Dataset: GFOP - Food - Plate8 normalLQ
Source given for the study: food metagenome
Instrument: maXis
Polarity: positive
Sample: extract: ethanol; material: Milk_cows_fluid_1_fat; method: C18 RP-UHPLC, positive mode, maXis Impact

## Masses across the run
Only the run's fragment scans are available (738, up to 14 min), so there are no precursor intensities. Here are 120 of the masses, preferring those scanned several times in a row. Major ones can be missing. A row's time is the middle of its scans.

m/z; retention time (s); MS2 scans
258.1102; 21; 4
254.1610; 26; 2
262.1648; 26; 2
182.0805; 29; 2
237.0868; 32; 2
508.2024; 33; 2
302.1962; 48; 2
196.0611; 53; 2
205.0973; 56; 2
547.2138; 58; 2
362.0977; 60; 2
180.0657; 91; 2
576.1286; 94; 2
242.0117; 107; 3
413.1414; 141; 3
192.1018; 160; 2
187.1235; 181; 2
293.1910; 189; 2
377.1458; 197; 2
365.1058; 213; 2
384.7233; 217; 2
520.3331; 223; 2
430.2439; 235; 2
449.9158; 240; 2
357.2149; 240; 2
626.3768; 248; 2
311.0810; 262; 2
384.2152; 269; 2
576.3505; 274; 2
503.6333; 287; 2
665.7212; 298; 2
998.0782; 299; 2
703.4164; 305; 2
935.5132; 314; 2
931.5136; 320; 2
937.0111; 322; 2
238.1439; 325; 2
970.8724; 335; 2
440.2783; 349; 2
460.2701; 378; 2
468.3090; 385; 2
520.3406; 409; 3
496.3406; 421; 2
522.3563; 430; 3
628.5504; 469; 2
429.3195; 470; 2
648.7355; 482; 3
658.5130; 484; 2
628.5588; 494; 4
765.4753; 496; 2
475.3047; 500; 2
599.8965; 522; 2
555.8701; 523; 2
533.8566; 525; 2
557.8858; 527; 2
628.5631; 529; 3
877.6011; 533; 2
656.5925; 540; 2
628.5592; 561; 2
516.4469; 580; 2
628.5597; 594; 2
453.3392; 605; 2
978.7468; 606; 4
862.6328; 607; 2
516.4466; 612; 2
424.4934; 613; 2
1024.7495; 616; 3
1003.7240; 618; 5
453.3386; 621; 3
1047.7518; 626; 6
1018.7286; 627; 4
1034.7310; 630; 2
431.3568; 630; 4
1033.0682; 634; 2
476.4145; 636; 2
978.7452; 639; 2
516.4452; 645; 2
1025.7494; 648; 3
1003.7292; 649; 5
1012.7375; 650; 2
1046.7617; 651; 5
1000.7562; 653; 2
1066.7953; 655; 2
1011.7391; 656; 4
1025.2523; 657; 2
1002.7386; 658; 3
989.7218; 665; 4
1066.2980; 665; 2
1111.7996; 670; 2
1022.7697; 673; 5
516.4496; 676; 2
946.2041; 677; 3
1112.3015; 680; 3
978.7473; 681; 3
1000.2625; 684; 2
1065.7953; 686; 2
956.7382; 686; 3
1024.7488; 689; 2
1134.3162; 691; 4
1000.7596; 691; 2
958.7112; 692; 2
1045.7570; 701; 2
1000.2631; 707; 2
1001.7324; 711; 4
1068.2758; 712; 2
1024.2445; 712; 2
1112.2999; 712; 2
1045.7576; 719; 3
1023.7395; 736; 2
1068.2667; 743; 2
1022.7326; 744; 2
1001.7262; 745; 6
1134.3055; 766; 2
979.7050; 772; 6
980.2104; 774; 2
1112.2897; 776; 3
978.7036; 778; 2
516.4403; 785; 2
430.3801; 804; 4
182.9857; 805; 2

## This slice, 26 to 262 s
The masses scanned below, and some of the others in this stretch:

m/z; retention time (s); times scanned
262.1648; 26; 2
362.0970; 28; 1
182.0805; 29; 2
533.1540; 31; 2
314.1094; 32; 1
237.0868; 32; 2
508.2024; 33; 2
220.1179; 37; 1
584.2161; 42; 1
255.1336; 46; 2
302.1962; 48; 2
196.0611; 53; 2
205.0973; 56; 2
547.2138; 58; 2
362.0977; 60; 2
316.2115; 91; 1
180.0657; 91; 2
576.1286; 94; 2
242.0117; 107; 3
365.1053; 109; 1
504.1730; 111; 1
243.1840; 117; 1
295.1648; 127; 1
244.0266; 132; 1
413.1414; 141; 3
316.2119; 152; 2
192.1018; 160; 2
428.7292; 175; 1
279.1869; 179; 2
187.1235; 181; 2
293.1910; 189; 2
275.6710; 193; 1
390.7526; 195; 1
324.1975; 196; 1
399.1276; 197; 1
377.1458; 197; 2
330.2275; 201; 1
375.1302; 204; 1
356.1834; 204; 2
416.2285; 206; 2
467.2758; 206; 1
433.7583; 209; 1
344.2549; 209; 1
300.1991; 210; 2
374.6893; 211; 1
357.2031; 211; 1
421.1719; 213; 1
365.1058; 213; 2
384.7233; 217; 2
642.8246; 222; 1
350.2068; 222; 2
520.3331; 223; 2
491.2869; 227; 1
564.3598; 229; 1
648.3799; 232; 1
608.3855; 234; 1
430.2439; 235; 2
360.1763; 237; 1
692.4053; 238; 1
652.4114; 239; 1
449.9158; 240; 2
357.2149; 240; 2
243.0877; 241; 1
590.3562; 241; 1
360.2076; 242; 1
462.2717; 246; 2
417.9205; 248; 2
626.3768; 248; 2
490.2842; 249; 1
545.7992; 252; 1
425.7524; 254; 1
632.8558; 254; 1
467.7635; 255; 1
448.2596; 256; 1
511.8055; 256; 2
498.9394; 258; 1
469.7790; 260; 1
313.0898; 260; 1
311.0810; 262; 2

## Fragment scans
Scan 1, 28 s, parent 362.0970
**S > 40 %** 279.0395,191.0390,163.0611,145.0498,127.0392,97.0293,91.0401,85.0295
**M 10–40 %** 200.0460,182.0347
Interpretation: Losses from the precursor: C6H12O6 to 182.0347. Small ions: 97.0293 C5H5O2+. No formula scored well. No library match.

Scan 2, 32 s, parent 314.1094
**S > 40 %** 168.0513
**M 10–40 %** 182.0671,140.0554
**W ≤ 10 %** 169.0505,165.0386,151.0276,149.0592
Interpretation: Ion C11H16N5O6+, likely [M+H]+ of C11H15N5O6; structure open. Estimated probability 0.99. Likely class: Purine nucleosides.
Peak assignments: 140.0554: C3H10NO5+; 182.0671: C6H8N5O2+
Possible structures for C11H15N5O6 [M+H]+ (probability): CC1(O)C(O)C(CO)OC1n1c(=O)[nH]c2c(=O)[nH]c(N)nc21: 0.11; COC1C(O)C(CO)OC1n1c(=O)[nH]c2c(=O)[nH]c(N)nc21: 0.04; COCC1OC(n2c(=O)[nH]c3c(=O)[nH]c(N)nc32)C(O)C1O: 0.04; not listed: 0.81

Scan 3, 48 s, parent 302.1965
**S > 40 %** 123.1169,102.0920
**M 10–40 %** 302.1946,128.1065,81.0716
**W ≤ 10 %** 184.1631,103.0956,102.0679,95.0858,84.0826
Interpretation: [M+H]+ of C15H27NO5; best candidate, uncertain: CC1(C)CC(OC(=O)CCC(=O)O)CC(C)(C)N1CCO. Estimated probability 0.65.
Peak assignments: 95.0858: C7H11+; 102.0920: C5H12NO+; 123.1169: C9H15+; 128.1065: C7H14NO+; 302.1946: C15H28NO5+ (precursor)
Possible structures for C15H27NO5 [M+H]+ (probability): CC1(C)CC(OC(=O)CCC(=O)O)CC(C)(C)N1CCO: 0.65; CC1(C)CC(O)CC(C)(C)N1CCOC(=O)CCC(=O)O: 0.05; CCON1C(C)(C)CC(OC(=O)CCC(=O)O)CC1(C)C: 0.04; CC(O)N1C(C)(C)CC(OC(=O)CCC(=O)O)CC1(C)C: 0.03; not listed: 0.23

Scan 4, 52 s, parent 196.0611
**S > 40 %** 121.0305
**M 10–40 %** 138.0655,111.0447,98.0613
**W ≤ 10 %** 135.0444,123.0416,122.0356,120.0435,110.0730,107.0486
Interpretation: Ion formula probably C9H10NO4+. This spectrum alone may not be enough to confirm it. Some main peaks are unassigned, so the spectrum may be mixed.

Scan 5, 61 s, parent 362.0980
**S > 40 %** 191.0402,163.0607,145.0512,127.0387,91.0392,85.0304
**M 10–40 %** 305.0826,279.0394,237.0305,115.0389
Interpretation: Small ions: 145.0512 C7H5N4+, 115.0389 C5H7O3+, 91.0392 C3H7O3+. No formula scored well. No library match.

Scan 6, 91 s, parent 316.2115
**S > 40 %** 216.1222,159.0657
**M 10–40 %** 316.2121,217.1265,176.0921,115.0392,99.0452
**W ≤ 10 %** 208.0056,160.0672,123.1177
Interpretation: Ion formula probably C16H30NO5+. This spectrum alone may not be enough to confirm it.

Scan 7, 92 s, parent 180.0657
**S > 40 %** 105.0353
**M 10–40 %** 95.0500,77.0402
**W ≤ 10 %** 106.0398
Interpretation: Ion formula probably C9H10NO3+. This spectrum alone may not be enough to confirm it. Some main peaks are unassigned, so the spectrum may be mixed.

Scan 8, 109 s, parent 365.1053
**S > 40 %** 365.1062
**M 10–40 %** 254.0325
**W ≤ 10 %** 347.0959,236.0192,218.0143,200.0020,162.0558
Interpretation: Losses from the precursor: H2O to 347.0959. Formula candidates: C17H19FN2O4P+ 0.30. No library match.

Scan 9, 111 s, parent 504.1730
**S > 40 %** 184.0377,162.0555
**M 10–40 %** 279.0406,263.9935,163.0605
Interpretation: Formula candidates: C20H31N3O10P+ 0.09. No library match.

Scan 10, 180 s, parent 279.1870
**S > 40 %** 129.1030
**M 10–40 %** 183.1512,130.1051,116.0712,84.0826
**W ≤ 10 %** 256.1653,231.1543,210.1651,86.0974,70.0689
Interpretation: Small ions: 129.1030 C6H13N2O+, 116.0712 C5H10NO2+, 86.0974 C5H12N+. No formula scored well. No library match.

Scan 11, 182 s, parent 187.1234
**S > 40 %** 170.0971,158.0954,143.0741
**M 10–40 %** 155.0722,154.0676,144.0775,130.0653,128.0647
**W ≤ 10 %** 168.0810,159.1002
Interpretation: Ion formula C12H15N2+; adduct and structure open. This ion alone may not settle the call.

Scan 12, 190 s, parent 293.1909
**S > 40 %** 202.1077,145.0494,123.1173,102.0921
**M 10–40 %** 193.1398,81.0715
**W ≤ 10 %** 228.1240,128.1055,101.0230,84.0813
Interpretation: Small ions: 123.1173 C9H15+, 102.0921 C5H12NO+, 84.0813 C5H10N+. No formula scored well. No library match.

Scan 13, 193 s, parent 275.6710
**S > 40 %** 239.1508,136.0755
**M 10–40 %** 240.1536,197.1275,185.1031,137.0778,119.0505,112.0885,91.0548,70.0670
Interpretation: No formula scored well. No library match.

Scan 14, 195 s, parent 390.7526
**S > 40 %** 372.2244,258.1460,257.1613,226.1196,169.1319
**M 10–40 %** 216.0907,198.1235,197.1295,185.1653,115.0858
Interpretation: No formula scored well. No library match.

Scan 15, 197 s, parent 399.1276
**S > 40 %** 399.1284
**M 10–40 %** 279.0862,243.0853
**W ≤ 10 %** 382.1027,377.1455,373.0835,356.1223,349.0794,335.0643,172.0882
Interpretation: [M+Na]+ of C17H20N4O6; best candidate, uncertain: Riboflavin, Cc1cc2nc3c(=O)[nH]c(=O)nc-3n(CC(O)C(O)C(O)CO)c2cc1C. Estimated probability 0.68. Likely class: Pteridines and derivatives.
Peak assignments: 172.0882: C10H10N3+; 356.1223: C16H19N3NaO5+ loss of HNCO; 382.1027: C17H17N3NaO6+ loss of NH3; 399.1284: C17H20N4NaO6+ (precursor)
Possible structures for C17H20N4O6 [M+Na]+ (probability): Riboflavin, Cc1cc2nc3c(=O)[nH]c(=O)nc-3n(CC(O)C(O)C(O)CO)c2cc1C: 0.68; Cc1cc(CC(O)C(O)C(O)CO)c2nc3[nH]c(=O)[nH]c(=O)c3nc2c1C: 0.09; Cc1ccc2c(nc3c(=O)[nH]c(=O)nc-3n2CC(O)C(O)C(O)CO)c1C: 0.04; Cc1cc2nc3[nH]c(=O)n(CC(O)C(O)C(O)CO)c(=O)c3nc2cc1C: 0.04; not listed: 0.15

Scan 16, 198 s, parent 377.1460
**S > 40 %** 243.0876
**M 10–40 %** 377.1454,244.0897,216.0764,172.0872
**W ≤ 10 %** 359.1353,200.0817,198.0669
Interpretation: Comes out with scan 15, and the two masses fit one molecule, C17H20N4O6, as [M+Na]+ there and [M+H]+ here. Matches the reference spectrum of Riboflavin. Formula C17H20N4O6, ion [M+H]+, structure Cc1cc2nc3c(=O)[nH]c(=O)nc-3n(CC(O)C(O)C(O)CO)c2cc1C. Class: Organoheterocyclic compounds > Pteridines and derivatives.
Peak assignments: 172.0872: C10H10N3+; 198.0669: C11H8N3O+; 200.0817: C11H10N3O+; 359.1353: C17H19N4O5+ loss of H2O; 377.1454: C17H21N4O6+ (precursor)

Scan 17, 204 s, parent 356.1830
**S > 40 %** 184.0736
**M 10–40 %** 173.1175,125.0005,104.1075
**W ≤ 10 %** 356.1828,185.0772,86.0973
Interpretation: Likely the lipid LPC 6:0 (C14H30NO7P, [M+H]+). Estimated probability 0.75.
Peak assignments: 86.0973: C5H12N+; 104.1075: C5H14NO+; 125.0005: C2H6O4P+; 173.1175: C9H17O3+; 184.0736: C5H15NO4P+; 356.1828: C14H31NO7P+ (precursor)

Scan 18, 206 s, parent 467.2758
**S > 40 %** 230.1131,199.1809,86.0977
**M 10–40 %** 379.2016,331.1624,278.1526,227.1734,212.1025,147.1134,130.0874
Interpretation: Small ions: 147.1134 C6H15N2O2+, 130.0874 C6H12NO2+. No formula scored well. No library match.

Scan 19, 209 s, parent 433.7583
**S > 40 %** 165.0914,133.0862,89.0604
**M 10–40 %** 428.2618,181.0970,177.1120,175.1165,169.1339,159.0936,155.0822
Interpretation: Small ions: 169.1339 C9H17N2O+, 155.0822 C7H11N2O2+, 89.0604 C4H9O2+. Often a marker: 89.0604 (polyethylene glycol unit); isomers are possible. No formula scored well. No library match.

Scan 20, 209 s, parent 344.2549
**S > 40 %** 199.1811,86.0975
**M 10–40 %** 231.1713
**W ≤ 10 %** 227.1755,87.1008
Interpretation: Ion formula C17H34N3O4+; adduct and structure open. This scan alone may not settle the call. Estimated probability 0.91.
Peak assignments: 86.0975: C5H12N+; 199.1811: C11H23N2O+; 231.1713: C11H23N2O3+
Possible structures for C17H33N3O4 [M+H]+ (probability): Leu-Leu-Val, CC(C)CC(N)C(=O)NC(CC(C)C)C(=O)NC(C(=O)O)C(C)C: 0.08; Leu-Ile-Val, CCC(C)C(NC(=O)C(N)CC(C)C)C(=O)NC(C(=O)O)C(C)C: 0.06; Ile-Ile-Val, CCC(C)C(N)C(=O)NC(C(=O)NC(C(=O)O)C(C)C)C(C)CC: 0.05; not listed: 0.81

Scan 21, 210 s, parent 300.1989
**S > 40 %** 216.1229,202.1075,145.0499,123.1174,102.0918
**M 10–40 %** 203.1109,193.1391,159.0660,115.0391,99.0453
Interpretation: Likely magnesium adduct ion: MgC12H31NO4Na+. Estimated probability 0.56.

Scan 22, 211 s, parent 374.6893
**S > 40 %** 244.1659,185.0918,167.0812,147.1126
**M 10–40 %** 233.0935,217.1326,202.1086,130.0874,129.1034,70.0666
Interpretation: Small ions: 147.1126 C6H15N2O2+, 130.0874 C6H12NO2+. No formula scored well. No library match.

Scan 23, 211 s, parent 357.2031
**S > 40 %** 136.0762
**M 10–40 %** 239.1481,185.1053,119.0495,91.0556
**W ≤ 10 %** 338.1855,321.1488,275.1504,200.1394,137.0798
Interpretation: Small ions: 136.0762 C8H10NO+. Often a marker: 136.0762 (tyrosine immonium); isomers are possible. No formula scored well. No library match.

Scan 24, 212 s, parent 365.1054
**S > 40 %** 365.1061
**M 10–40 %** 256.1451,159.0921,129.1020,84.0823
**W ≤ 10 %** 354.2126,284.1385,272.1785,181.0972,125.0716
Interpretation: Small ions: 159.0921 C10H11N2+, 125.0716 C6H9N2O+. Often a marker: 159.0921 (tryptophan immonium); isomers are possible. No formula scored well. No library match.

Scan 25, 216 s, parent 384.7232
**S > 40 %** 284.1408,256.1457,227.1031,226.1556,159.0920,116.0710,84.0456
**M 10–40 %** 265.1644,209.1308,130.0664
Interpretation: Small ions: 159.0920 C10H11N2+, 116.0710 C5H10NO2+. Often a marker: 159.0920 (tryptophan immonium); isomers are possible. No formula scored well. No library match.

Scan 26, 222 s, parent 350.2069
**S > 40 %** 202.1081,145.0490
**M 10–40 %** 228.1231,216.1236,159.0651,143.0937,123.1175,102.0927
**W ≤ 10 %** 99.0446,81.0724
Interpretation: Small ions: 123.1175 C9H15+, 99.0446 C5H7O2+. Formula candidates: C18H28N3O4+ 0.08. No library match.

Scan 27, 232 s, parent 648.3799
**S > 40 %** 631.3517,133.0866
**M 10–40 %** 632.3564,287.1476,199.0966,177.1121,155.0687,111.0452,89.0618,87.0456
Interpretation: Ion formula probably C28H58NO15+. This spectrum alone may not be enough to confirm it. Estimated probability 0.53.
Peak assignments: 111.0452: C6H7O2+; 177.1121: C8H17O4+; 199.0966: C10H15O4+

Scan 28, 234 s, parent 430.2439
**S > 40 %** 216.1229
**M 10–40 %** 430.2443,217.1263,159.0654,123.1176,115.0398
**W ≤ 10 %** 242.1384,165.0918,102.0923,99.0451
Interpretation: [M+H]+ of C21H35NO8, probably COC(=O)CCC(=O)OCCN1C(C)(C)CC(OC(=O)CCC(=O)OC)CC1(C)C. Estimated probability 0.78. Likely class: Carboxylic acids and derivatives.
Peak assignments: 99.0451: C5H7O2+; 102.0923: C5H12NO+; 115.0398: C5H7O3+ (*C(=O)CCC(=O)OC); 123.1176: C9H15+; 159.0654: C7H11O4+ (*CCOC(=O)CCC(=O)OC); 165.0918: C10H13O2+; 216.1229: C10H18NO4+; 242.1384: C12H20NO4+; 430.2443: C21H36NO8+ (precursor)
Possible structures for C21H35NO8 [M+H]+ (probability): COC(=O)CCC(=O)OCCN1C(C)(C)CC(OC(=O)CCC(=O)OC)CC1(C)C: 0.78; not listed: 0.22

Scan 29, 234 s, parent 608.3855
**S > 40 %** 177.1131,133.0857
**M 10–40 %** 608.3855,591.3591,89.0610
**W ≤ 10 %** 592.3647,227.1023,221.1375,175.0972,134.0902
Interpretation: [M+NH4]+ of C26H54O14, probably HO-PEG13-OH, OCCOCCOCCOCCOCCOCCOCCOCCOCCOCCOCCOCCOCCO. Estimated probability 0.85. Likely class: Organooxygen compounds.
Peak assignments: 175.0972: C8H15O4+; 177.1131: C8H17O4+ (*CCOCCOCCOCCO); 591.3591: C26H55O14+ loss of NH3; 608.3855: C26H58NO14+ (precursor)
Possible structures for C26H54O14 [M+NH4]+ (probability): HO-PEG13-OH, OCCOCCOCCOCCOCCOCCOCCOCCOCCOCCOCCOCCOCCO: 0.85; not listed: 0.15

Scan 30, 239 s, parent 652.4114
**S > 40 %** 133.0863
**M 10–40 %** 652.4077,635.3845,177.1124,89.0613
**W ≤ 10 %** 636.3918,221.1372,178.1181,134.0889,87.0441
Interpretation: [M+NH4]+ of C28H58O15, probably HO-PEG14-OH, OCCOCCOCCOCCOCCOCCOCCOCCOCCOCCOCCOCCOCCOCCO. Estimated probability 0.86. Likely class: Organooxygen compounds.
Peak assignments: 87.0441: C4H7O2+; 177.1124: C8H17O4+ (*CCOCCOCCOCCO); 635.3845: C28H59O15+ loss of NH3; 652.4077: C28H62NO15+ (precursor)
Possible structures for C28H58O15 [M+NH4]+ (probability): HO-PEG14-OH, OCCOCCOCCOCCOCCOCCOCCOCCOCCOCCOCCOCCOCCOCCO: 0.86; not listed: 0.14

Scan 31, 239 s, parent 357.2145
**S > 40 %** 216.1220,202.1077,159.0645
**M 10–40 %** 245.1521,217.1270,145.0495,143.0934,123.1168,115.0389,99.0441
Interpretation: Likely magnesium adduct ion: MgC17H34N2O2Cl+. Estimated probability 0.51.

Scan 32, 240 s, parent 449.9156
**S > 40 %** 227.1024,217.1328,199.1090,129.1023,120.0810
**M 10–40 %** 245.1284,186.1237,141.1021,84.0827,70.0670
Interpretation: Small ions: 120.0810 C8H10N+. Often a marker: 120.0810 (phenylalanine immonium); isomers are possible. No formula scored well. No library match.

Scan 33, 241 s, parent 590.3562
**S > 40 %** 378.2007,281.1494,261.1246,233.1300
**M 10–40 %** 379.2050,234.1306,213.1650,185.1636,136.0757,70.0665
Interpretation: Ion C30H48N5O7+, likely [M+H]+ of C30H47N5O7; structure open. Estimated probability 0.88. Likely class: Polypeptides.
Peak assignments: 136.0757: C8H10NO+; 213.1650: C16H21+; 233.1300: C13H17N2O2+; 261.1246: C14H17N2O3+; 281.1494: C14H21N2O4+; 378.2007: C14H28N5O7+

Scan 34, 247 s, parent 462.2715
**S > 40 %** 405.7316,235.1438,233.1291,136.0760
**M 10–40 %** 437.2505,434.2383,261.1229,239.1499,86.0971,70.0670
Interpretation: Small ions: 136.0760 C8H10NO+, 86.0971 C5H12N+. Often a marker: 136.0760 (tyrosine immonium), 86.0971 (leucine or isoleucine immonium); isomers are possible. No formula scored well. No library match.

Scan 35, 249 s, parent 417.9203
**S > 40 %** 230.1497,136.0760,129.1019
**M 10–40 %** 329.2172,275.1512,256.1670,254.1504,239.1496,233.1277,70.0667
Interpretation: Small ions: 136.0760 C8H10NO+. Often a marker: 136.0760 (tyrosine immonium); isomers are possible. No formula scored well. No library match.

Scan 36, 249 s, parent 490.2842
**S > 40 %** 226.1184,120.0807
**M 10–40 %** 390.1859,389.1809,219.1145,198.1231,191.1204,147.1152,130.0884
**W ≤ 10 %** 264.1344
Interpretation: Small ions: 120.0807 C8H10N+. Often a marker: 120.0807 (phenylalanine immonium); isomers are possible. No formula scored well. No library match.

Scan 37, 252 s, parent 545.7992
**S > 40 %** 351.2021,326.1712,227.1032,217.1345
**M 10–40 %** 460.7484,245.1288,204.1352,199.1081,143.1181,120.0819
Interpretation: Small ions: 120.0819 C8H10N+. Often a marker: 120.0819 (phenylalanine immonium); isomers are possible. No formula scored well. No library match.

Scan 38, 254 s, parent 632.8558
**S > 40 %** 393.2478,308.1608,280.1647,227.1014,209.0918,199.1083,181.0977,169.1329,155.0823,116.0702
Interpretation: Small ions: 155.0823 C7H11N2O2+, 116.0702 C5H10NO2+. No formula scored well. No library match.

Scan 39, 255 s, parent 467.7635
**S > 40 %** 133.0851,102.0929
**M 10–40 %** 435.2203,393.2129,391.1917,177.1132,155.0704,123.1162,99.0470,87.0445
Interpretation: Small ions: 87.0445 C4H7O2+. No formula scored well. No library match.

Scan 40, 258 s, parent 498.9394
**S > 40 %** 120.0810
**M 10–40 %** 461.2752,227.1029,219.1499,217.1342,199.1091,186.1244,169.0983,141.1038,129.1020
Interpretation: Small ions: 120.0810 C8H10N+. Often a marker: 120.0810 (phenylalanine immonium); isomers are possible. No formula scored well. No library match.

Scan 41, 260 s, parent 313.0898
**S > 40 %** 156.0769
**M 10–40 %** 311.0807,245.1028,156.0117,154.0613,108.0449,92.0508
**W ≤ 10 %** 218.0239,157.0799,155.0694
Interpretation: Small ions: 156.0769 C6H10N3O2+, 154.0613 C6H8N3O2+, 108.0449 C6H6NO+. No formula scored well. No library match.

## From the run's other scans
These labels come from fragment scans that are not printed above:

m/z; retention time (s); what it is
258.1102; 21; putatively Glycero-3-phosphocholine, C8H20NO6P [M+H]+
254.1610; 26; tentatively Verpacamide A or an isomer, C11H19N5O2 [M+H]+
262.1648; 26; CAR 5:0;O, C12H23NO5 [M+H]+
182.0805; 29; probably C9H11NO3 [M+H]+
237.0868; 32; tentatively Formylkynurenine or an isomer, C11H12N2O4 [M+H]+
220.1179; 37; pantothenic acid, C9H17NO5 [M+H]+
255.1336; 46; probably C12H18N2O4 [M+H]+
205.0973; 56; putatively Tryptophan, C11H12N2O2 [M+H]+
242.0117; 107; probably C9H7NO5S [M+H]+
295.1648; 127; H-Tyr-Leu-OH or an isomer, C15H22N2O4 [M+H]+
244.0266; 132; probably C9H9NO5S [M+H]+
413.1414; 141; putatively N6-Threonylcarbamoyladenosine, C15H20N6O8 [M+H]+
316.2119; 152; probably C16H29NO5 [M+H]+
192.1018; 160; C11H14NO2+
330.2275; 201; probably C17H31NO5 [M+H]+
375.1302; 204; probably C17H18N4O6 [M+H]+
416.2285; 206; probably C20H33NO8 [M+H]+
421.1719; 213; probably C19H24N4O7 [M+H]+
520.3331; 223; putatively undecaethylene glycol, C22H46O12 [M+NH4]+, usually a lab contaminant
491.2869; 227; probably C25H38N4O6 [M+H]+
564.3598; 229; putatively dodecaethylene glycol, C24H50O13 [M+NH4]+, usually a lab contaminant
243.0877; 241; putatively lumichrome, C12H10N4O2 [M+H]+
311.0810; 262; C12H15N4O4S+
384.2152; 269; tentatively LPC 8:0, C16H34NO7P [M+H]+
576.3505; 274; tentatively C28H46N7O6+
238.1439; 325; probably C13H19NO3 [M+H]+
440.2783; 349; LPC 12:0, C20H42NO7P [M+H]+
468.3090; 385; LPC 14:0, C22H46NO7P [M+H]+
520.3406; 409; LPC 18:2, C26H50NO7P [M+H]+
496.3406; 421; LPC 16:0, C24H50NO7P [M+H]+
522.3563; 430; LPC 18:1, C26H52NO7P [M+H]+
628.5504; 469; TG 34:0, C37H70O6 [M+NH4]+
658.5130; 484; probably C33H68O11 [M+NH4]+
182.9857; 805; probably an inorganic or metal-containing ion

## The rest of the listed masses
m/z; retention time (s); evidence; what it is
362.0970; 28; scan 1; no label
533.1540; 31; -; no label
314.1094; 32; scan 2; probably C11H15N5O6 [M+H]+
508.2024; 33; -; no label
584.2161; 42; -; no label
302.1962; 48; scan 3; tentatively CC1(C)CC(OC(=O)CCC(=O)O)CC(C)(C)N1CCO, C15H27NO5 [M+H]+, usually a lab contaminant
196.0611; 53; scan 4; tentatively C9H10NO4+ (the spectrum may be mixed)
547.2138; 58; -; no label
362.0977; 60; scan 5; no label
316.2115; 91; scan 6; tentatively C16H30NO5+
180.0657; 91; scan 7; tentatively C9H10NO3+ (the spectrum may be mixed)
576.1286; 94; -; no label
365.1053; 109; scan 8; no label
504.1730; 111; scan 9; no label
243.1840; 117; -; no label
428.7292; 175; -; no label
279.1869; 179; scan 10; no label
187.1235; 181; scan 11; probably C12H15N2+
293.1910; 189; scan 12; no label
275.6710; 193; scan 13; no label
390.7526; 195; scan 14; no label
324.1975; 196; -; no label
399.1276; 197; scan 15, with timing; probably [M+Na]+ of the molecule that gives 377.1458 (putatively Riboflavin)
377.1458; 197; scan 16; putatively Riboflavin, C17H20N4O6 [M+H]+
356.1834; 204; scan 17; likely LPC 6:0, C14H30NO7P [M+H]+
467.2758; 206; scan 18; no label
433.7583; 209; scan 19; no label
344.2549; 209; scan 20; probably C17H34N3O4+
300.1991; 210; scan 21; probably a magnesium adduct ion
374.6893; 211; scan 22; no label
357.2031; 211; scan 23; no label
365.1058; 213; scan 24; no label
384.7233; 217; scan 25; no label
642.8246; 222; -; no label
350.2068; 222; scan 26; no label
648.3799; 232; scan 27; tentatively C28H58NO15+
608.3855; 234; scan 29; likely HO-PEG13-OH, C26H54O14 [M+NH4]+, usually a lab contaminant
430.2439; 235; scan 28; likely COC(=O)CCC(=O)OCCN1C(C)(C)CC(OC(=O)CCC(=O)OC)CC1(C)C, C21H35NO8 [M+H]+, usually a lab contaminant
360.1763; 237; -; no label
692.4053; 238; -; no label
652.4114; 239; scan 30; likely HO-PEG14-OH, C28H58O15 [M+NH4]+, usually a lab contaminant
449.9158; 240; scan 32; no label
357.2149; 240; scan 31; probably a magnesium adduct ion
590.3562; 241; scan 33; probably C30H47N5O7 [M+H]+
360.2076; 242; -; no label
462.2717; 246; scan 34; no label
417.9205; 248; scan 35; no label
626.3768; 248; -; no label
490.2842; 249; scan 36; no label
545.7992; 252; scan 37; no label
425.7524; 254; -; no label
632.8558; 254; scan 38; no label
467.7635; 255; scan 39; no label
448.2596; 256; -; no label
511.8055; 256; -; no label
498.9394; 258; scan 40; no label
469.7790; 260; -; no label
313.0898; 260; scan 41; no label
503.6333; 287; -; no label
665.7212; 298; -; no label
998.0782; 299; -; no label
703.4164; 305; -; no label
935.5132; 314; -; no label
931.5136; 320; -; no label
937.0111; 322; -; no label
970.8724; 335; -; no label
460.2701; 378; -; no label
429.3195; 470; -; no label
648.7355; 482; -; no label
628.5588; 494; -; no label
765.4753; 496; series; probably an ethoxylated polymer, in a series 44.026 Da apart in neutral mass
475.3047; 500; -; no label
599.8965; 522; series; probably an ethoxylated polymer, in a series 44.026 Da apart in neutral mass
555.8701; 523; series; probably an ethoxylated polymer, in a series 44.026 Da apart in neutral mass
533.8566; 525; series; probably an ethoxylated polymer, in a series 44.026 Da apart in neutral mass
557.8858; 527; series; probably an ethoxylated polymer, in a series 44.026 Da apart in neutral mass
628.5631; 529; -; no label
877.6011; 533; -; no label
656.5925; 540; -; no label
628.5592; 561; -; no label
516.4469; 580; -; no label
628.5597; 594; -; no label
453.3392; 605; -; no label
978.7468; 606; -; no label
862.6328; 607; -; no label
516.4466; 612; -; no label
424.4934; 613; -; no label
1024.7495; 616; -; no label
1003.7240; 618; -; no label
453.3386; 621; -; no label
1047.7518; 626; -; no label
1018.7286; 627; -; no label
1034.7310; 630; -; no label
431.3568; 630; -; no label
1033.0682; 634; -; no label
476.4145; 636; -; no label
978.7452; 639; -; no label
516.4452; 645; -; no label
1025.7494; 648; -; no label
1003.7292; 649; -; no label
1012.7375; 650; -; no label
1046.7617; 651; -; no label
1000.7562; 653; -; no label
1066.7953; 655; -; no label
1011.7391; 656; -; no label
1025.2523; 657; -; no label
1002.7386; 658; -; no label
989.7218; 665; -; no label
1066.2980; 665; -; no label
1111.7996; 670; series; probably an ethoxylated polymer, in a series 44.026 Da apart in neutral mass
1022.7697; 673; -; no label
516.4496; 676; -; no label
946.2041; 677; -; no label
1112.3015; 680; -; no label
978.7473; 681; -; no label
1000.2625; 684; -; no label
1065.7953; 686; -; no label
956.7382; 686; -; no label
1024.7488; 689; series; probably an ethoxylated polymer, in a series 44.026 Da apart in neutral mass
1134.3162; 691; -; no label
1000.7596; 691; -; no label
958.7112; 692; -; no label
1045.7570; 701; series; probably an ethoxylated polymer, in a series 44.026 Da apart in neutral mass
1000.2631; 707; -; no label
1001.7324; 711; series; probably an ethoxylated polymer, in a series 44.026 Da apart in neutral mass
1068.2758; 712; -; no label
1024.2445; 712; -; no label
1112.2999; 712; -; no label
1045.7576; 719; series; probably an ethoxylated polymer, in a series 44.026 Da apart in neutral mass
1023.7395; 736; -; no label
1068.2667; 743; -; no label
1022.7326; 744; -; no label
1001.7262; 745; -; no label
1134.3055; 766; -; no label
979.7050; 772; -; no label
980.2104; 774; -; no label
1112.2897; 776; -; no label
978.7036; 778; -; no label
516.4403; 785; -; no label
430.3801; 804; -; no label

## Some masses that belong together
- At 197 s, 2 masses probably come from one molecule, putatively Riboflavin (C17H20N4O6): 377.1458 [M+H]+ and 399.1276 [M+Na]+.